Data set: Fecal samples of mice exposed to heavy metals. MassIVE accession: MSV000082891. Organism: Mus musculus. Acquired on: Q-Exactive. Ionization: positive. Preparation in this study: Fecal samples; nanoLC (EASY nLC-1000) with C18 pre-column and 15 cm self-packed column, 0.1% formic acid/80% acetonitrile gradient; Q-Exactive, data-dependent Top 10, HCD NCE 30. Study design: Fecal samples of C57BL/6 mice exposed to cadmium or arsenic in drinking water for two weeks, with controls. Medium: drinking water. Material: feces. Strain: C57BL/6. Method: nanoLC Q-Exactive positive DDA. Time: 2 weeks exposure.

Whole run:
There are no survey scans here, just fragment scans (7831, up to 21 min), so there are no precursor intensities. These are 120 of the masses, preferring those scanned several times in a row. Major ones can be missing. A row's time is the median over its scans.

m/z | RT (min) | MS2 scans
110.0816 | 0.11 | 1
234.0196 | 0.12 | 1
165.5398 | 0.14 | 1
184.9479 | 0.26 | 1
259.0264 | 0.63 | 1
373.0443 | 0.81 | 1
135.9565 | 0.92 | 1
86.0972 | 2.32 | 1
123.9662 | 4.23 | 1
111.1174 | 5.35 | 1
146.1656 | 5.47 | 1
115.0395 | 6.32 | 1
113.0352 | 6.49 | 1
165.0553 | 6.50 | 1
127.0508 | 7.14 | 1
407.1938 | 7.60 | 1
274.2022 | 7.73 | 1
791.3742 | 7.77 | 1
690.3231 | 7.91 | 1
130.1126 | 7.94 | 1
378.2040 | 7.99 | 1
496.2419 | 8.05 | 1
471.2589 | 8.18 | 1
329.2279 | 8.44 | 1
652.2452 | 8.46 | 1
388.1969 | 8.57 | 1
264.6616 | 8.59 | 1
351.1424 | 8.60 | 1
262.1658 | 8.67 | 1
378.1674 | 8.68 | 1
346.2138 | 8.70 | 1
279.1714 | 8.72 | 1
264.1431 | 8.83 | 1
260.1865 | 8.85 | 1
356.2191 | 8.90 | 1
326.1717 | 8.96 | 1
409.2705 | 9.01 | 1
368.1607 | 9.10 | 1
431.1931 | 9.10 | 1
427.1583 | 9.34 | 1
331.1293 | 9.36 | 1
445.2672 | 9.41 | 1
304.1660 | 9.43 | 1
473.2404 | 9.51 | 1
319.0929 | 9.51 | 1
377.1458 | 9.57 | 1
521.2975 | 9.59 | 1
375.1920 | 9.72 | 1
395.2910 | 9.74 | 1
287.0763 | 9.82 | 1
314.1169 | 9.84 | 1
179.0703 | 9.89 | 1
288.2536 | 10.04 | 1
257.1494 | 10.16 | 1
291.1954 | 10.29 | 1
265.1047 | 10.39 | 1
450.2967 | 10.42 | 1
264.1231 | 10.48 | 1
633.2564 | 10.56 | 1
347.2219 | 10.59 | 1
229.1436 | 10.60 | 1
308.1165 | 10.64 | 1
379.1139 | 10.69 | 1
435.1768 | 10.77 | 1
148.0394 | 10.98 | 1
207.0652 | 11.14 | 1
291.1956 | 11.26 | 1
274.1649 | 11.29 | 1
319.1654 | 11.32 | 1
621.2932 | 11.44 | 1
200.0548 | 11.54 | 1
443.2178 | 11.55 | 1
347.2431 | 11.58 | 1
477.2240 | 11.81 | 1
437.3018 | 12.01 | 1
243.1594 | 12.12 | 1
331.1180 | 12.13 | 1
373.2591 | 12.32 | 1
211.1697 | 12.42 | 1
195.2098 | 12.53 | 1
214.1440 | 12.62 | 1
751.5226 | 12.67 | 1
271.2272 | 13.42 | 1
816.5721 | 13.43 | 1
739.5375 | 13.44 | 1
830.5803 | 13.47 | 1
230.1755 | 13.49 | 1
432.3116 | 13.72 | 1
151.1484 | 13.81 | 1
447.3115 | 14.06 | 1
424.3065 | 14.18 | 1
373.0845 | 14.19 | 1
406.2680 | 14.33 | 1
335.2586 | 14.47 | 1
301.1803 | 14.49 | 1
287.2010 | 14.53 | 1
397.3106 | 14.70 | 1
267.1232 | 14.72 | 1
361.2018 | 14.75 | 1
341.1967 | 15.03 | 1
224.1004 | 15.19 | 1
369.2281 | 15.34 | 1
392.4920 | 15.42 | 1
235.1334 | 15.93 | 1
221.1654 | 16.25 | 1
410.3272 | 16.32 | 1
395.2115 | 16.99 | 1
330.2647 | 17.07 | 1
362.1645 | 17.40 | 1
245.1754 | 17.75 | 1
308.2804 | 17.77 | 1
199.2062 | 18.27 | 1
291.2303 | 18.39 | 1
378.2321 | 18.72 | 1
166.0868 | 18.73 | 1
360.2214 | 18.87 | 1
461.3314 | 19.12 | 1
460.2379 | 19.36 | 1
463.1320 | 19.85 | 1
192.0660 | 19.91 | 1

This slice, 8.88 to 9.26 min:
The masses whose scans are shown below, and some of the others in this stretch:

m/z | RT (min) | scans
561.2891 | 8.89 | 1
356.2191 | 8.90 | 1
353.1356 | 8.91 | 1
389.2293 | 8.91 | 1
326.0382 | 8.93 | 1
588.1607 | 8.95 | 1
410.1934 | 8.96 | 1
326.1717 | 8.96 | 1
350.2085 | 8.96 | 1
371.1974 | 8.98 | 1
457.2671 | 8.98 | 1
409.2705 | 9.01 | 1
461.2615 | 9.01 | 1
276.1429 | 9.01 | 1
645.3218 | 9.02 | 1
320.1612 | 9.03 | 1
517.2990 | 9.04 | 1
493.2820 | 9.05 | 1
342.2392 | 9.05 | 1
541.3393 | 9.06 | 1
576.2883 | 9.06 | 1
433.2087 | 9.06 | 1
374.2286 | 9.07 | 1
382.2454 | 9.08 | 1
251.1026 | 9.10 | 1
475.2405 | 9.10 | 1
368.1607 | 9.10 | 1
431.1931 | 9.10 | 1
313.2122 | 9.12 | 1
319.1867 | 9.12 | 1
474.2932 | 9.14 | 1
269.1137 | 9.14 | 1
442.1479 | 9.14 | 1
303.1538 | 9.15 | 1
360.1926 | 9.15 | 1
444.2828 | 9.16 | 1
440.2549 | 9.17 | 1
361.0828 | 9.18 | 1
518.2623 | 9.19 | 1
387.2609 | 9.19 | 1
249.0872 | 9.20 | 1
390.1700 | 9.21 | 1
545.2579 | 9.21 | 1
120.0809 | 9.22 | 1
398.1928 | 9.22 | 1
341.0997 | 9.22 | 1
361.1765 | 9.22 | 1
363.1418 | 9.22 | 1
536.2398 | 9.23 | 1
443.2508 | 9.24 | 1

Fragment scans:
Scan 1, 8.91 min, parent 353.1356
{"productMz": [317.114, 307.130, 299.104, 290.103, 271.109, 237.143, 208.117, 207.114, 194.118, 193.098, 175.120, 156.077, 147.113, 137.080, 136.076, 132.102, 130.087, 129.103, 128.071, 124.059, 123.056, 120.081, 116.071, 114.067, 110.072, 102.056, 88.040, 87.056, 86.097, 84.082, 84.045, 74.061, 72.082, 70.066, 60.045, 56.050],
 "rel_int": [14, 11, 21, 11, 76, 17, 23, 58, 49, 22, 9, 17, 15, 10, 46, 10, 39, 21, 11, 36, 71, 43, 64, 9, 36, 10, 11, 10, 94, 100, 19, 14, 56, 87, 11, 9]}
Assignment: Neutral losses: 2 H2O to 317.114, CH2O2 to 307.130, 3 H2O to 299.104. Tentative composition C16H21N2O7+. A better scan would help confirm this. Confidence 0.87.

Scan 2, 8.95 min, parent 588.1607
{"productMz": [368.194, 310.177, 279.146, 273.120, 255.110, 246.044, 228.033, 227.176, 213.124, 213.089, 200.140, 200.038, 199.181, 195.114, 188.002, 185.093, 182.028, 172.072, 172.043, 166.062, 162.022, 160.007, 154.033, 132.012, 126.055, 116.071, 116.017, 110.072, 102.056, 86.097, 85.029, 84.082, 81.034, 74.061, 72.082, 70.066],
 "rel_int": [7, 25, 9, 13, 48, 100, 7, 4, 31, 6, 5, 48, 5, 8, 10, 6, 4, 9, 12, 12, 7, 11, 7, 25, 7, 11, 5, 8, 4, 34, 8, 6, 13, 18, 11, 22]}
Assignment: Fragments with one fitting formula: 86.097 C5H12N+, 81.034 C5H5O+, 74.061 C3H8NO+, 72.082 C4H10N+, 70.066 C4H8N+. No confident formula. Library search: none.

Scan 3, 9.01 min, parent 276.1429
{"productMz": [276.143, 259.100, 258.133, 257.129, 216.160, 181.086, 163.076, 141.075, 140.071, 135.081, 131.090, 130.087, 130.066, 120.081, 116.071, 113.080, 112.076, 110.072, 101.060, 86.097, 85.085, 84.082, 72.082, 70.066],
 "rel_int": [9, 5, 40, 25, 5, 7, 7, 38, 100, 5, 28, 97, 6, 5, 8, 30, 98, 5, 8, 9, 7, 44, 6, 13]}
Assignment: Neutral losses: H2O to 258.133. C15H19N2O3+; most likely C15H18N2O3 as [M+H]+. No structure assigned. The selected precursor is its M+1 isotope peak. Confidence 0.84.

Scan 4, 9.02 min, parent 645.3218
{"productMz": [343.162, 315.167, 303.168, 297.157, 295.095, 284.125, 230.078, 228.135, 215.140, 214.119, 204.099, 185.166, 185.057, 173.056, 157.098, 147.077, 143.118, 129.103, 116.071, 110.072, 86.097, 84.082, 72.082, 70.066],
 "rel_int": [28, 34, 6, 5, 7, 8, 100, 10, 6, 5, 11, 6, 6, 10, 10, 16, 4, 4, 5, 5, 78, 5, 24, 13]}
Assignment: Fragments with one fitting formula: 173.056 C6H9N2O4+, 147.077 C5H11N2O3+, 86.097 C5H12N+, 72.082 C4H10N+, 70.066 C4H8N+. No confident formula. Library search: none.

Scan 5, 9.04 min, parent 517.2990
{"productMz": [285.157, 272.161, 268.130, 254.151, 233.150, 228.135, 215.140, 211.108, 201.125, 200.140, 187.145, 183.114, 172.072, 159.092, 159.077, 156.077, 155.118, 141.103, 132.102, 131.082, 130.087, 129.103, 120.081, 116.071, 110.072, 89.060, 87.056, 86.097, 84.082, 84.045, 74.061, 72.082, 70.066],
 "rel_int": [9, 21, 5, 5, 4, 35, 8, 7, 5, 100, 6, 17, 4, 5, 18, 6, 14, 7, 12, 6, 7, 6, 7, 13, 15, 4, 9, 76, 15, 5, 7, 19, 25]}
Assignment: Assigned product ions: 272.161 C12H22N3O4+, 228.135 C10H18N3O3+, 200.140 C9H18N3O2+, 86.097 C5H12N+, 72.082 C4H10N+, 70.066 C4H8N+. Tentative composition C22H41N6O8+. Confidence 0.69.

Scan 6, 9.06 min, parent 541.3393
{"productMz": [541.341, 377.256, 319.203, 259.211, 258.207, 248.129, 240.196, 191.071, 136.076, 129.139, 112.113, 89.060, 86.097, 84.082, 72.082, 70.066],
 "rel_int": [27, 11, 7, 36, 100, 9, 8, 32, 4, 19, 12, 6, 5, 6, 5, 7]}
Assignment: C30H45N4O5+; most likely C30H44N4O5 as [M+H]+. No structure assigned. A better scan would help confirm this. Confidence 0.80.

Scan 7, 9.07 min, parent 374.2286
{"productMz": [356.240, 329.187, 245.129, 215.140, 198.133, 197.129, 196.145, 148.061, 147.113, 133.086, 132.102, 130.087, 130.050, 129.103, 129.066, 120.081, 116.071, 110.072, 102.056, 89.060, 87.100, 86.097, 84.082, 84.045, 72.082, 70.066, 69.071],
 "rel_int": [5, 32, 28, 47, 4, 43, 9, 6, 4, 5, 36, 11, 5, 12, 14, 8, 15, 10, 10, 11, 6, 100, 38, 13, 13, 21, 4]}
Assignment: Fragments: 215.140 C10H19N2O3+, 197.129 C10H17N2O2+, 86.097 C5H12N+, 84.082 C5H10N+. Tentative composition C17H32N3O6+. Confidence 0.59.
Structure candidates for C17H31N3O6 [M+H]+, most likely first: 0.09 Ile-Glu-Ile, CCC(C)C(N)C(=O)NC(CCC(=O)O)C(=O)NC(C(=O)O)C(C)CC; 0.07 Leu-Glu-Ile, CCC(C)C(NC(=O)C(CCC(=O)O)NC(=O)C(N)CC(C)C)C(=O)O; 0.05 Ile-Glu-Leu, CCC(C)C(N)C(=O)NC(CCC(=O)O)C(=O)NC(CC(C)C)C(=O)O; 0.05 Glu-Leu-Ile, CCC(C)C(NC(=O)C(CC(C)C)NC(=O)C(N)CCC(=O)O)C(=O)O; 0.74 not listed

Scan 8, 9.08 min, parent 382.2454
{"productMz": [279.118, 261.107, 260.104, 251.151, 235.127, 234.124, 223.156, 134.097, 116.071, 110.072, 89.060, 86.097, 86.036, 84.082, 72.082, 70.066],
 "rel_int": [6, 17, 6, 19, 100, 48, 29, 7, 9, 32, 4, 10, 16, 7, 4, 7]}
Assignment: Composition C18H32N5O4+; not identified further. Confidence 1.00. Likely class: Polypeptides.

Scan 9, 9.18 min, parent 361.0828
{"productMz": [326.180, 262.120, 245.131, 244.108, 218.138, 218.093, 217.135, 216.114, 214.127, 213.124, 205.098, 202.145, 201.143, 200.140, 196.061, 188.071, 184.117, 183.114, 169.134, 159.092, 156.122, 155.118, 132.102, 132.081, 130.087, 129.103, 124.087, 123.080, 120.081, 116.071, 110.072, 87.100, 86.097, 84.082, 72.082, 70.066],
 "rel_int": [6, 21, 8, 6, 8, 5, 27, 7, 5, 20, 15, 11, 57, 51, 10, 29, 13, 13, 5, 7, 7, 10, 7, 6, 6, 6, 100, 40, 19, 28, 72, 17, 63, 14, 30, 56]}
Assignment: Fragments with one fitting formula: 124.087 C6H10N3+, 116.071 C5H10NO2+, 86.097 C5H12N+, 72.082 C4H10N+, 70.066 C4H8N+. No confident formula. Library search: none.

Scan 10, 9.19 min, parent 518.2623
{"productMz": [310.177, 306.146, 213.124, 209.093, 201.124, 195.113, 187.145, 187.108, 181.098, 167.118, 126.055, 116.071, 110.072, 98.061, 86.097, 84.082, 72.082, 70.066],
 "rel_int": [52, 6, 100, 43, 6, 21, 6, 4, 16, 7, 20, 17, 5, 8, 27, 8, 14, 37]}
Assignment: C25H36N5O7+; most likely C25H35N5O7 as [M+H]+. No structure assigned. Confidence 0.96.

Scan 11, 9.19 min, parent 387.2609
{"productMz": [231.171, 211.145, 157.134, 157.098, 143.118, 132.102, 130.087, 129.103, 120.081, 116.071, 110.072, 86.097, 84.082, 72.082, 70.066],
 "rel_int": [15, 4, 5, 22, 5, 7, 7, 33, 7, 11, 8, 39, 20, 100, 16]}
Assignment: Assigned product ions: 157.098 C7H13N2O2+, 129.103 C6H13N2O+, 86.097 C5H12N+, 72.082 C4H10N+. C18H35N4O5+; most likely C18H34N4O5 as [M+H]+. No structure assigned. Confidence 0.97. Likely class: Polypeptides.
Structure candidates for C18H34N4O5 [M+H]+, most likely first: 0.08 CCC(C)C(NC(=O)C(NC(=O)C(NC(=O)CN)C(C)C)C(C)C)C(=O)O (in silico); 0.03 CC(C)CC(NC(=O)C(NC(=O)C(NC(=O)CN)C(C)C)C(C)C)C(=O)O (in silico); 0.89 not listed

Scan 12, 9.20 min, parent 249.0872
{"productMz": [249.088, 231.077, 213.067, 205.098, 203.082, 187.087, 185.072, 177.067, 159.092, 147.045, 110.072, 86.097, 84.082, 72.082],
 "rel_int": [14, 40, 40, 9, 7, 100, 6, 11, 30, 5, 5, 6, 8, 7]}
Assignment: Peaks explained: 231.077 C12H11N2O3+, 213.067 C12H9N2O2+, 187.087 C11H11N2O+. C12H13N2O4+; most likely C12H12N2O4 as [M+H]+. No structure assigned. Confidence 0.91.

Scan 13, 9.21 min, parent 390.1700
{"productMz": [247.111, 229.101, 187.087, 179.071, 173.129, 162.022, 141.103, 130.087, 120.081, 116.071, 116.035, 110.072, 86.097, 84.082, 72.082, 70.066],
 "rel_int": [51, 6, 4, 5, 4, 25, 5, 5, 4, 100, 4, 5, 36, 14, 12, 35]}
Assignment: Fragment formulas: 247.111 C10H19N2O3S+, 116.071 C5H10NO2+, 86.097 C5H12N+, 70.066 C4H8N+. C16H28N3O6S+; most likely C16H27N3O6S as [M+H]+. No structure assigned. Confidence 0.96.

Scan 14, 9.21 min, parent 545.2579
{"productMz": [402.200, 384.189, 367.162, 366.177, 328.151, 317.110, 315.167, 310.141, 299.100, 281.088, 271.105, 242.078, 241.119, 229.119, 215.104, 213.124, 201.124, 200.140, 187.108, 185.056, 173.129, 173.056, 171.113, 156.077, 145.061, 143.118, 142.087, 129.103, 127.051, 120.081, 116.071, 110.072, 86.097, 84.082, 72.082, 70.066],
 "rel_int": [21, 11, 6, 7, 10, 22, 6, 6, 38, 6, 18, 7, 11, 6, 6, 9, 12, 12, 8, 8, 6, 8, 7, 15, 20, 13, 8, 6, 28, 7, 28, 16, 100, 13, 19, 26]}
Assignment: C22H37N6O10+; most likely C22H36N6O10 as [M+H]+. No structure assigned. Confidence 0.96.

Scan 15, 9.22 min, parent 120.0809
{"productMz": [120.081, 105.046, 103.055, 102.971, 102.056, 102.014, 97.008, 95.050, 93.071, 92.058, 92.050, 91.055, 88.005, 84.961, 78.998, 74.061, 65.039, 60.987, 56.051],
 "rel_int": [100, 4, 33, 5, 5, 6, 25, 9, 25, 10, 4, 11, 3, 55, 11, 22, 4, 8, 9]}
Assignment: Neutral losses: NH3 to 103.055, HCN to 93.071. Composition C8H10N+; not identified further.

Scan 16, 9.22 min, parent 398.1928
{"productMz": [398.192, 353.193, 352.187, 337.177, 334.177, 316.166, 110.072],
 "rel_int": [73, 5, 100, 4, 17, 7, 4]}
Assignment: Neutral losses: CH2O2 to 352.187, CH2O2 + H2O to 334.177. Tentative composition C18H28N3O7+. Confidence 0.64.

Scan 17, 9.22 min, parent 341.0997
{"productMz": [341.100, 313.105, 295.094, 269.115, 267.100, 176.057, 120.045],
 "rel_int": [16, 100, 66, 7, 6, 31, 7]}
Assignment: Neutral losses: CO to 313.105, CH2O2 to 295.094. Peaks explained: 313.105 C14H13N6O3+, 295.094 C14H11N6O2+. Tentatively Nc1nc2ncc(CN(C=O)c3ccc(C(=O)O)cc3)nc2c(=O)[nH]1 (C15H12N6O4, [M+H]+). Confidence 0.56.
Structure candidates for C15H12N6O4 [M+H]+, most likely first: 0.56 Nc1nc2ncc(CN(C=O)c3ccc(C(=O)O)cc3)nc2c(=O)[nH]1; 0.05 Nc1nc2ncc(CNc3ccc(C(=O)C(=O)O)cc3)nc2c(=O)[nH]1; 0.39 not listed

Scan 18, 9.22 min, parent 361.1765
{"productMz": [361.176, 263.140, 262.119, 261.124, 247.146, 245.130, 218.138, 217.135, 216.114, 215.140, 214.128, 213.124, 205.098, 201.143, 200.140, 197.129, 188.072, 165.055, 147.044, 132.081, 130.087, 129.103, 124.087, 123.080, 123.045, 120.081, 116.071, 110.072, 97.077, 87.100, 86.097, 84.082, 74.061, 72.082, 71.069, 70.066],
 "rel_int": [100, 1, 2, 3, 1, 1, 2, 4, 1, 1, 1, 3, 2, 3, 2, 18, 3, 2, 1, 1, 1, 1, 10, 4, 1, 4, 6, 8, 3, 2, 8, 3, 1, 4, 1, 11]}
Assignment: Tentative composition C19H25N2O5+. Another ion of the same compound would help confirm this. Confidence 0.66.

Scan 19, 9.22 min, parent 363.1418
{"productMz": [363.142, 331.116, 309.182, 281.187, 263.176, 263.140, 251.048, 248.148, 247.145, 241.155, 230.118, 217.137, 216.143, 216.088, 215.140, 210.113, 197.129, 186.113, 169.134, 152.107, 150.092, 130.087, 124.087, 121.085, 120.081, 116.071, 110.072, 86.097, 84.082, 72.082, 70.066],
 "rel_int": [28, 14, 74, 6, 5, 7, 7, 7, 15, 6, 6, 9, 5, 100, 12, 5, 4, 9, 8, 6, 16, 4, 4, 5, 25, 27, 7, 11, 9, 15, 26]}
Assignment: Neutral losses: CH4O to 331.116. Fragments with one fitting formula: 120.081 C8H10N+, 116.071 C5H10NO2+, 86.097 C5H12N+, 72.082 C4H10N+, 70.066 C4H8N+. No confident formula. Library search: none.

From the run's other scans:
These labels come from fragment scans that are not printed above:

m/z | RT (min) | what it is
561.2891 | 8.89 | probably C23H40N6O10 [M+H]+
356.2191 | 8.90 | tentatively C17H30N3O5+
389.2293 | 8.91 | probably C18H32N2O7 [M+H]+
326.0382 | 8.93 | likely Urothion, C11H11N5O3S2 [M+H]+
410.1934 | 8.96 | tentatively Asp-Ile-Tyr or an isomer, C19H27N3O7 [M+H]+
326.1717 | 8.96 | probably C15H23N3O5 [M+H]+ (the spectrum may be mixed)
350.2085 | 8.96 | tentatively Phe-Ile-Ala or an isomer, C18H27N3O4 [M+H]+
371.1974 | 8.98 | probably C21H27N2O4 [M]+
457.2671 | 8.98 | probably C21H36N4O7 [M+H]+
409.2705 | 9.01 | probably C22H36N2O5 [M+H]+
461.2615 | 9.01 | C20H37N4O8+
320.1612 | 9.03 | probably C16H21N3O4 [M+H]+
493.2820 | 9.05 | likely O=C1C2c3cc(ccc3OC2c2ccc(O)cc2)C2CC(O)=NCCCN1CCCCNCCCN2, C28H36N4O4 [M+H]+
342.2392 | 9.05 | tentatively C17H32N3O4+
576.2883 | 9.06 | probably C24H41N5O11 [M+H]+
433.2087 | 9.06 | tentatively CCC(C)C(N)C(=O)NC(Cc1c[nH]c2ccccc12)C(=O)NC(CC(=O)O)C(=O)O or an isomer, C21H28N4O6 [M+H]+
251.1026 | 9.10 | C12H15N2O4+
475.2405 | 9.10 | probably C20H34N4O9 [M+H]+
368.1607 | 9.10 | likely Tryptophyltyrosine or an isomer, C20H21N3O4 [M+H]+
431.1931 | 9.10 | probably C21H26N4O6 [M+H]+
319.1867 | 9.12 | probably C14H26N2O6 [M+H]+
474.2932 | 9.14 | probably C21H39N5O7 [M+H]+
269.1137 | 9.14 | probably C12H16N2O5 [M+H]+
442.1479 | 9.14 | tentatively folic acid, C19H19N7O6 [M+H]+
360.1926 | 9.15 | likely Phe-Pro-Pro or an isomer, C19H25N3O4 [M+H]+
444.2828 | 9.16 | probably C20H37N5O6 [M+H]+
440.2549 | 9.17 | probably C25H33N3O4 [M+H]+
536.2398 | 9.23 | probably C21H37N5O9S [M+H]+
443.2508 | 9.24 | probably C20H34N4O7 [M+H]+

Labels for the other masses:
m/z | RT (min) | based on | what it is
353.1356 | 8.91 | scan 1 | tentatively C16H21N2O7+
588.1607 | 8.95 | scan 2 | not assigned
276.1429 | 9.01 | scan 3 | perhaps an isotope peak of C15H19N2O3+
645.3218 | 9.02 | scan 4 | not assigned
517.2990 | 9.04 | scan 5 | tentatively C22H41N6O8+
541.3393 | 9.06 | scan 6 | probably C30H44N4O5 [M+H]+
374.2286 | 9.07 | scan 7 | tentatively C17H32N3O6+
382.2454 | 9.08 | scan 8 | C18H32N5O4+
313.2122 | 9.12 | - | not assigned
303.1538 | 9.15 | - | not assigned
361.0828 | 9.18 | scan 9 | not assigned
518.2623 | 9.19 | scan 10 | probably C25H35N5O7 [M+H]+
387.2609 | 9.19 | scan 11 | probably C18H34N4O5 [M+H]+
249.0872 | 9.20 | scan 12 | probably C12H12N2O4 [M+H]+
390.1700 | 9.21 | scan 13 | probably C16H27N3O6S [M+H]+
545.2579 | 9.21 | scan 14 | probably C22H36N6O10 [M+H]+
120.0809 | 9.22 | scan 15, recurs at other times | probably C8H10N+ (perhaps background, or a peak's tail)
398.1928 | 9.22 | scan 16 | tentatively C18H28N3O7+
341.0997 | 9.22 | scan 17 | tentatively Nc1nc2ncc(CN(C=O)c3ccc(C(=O)O)cc3)nc2c(=O)[nH]1, C15H12N6O4 [M+H]+
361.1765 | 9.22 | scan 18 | tentatively C19H25N2O5+
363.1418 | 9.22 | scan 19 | not assigned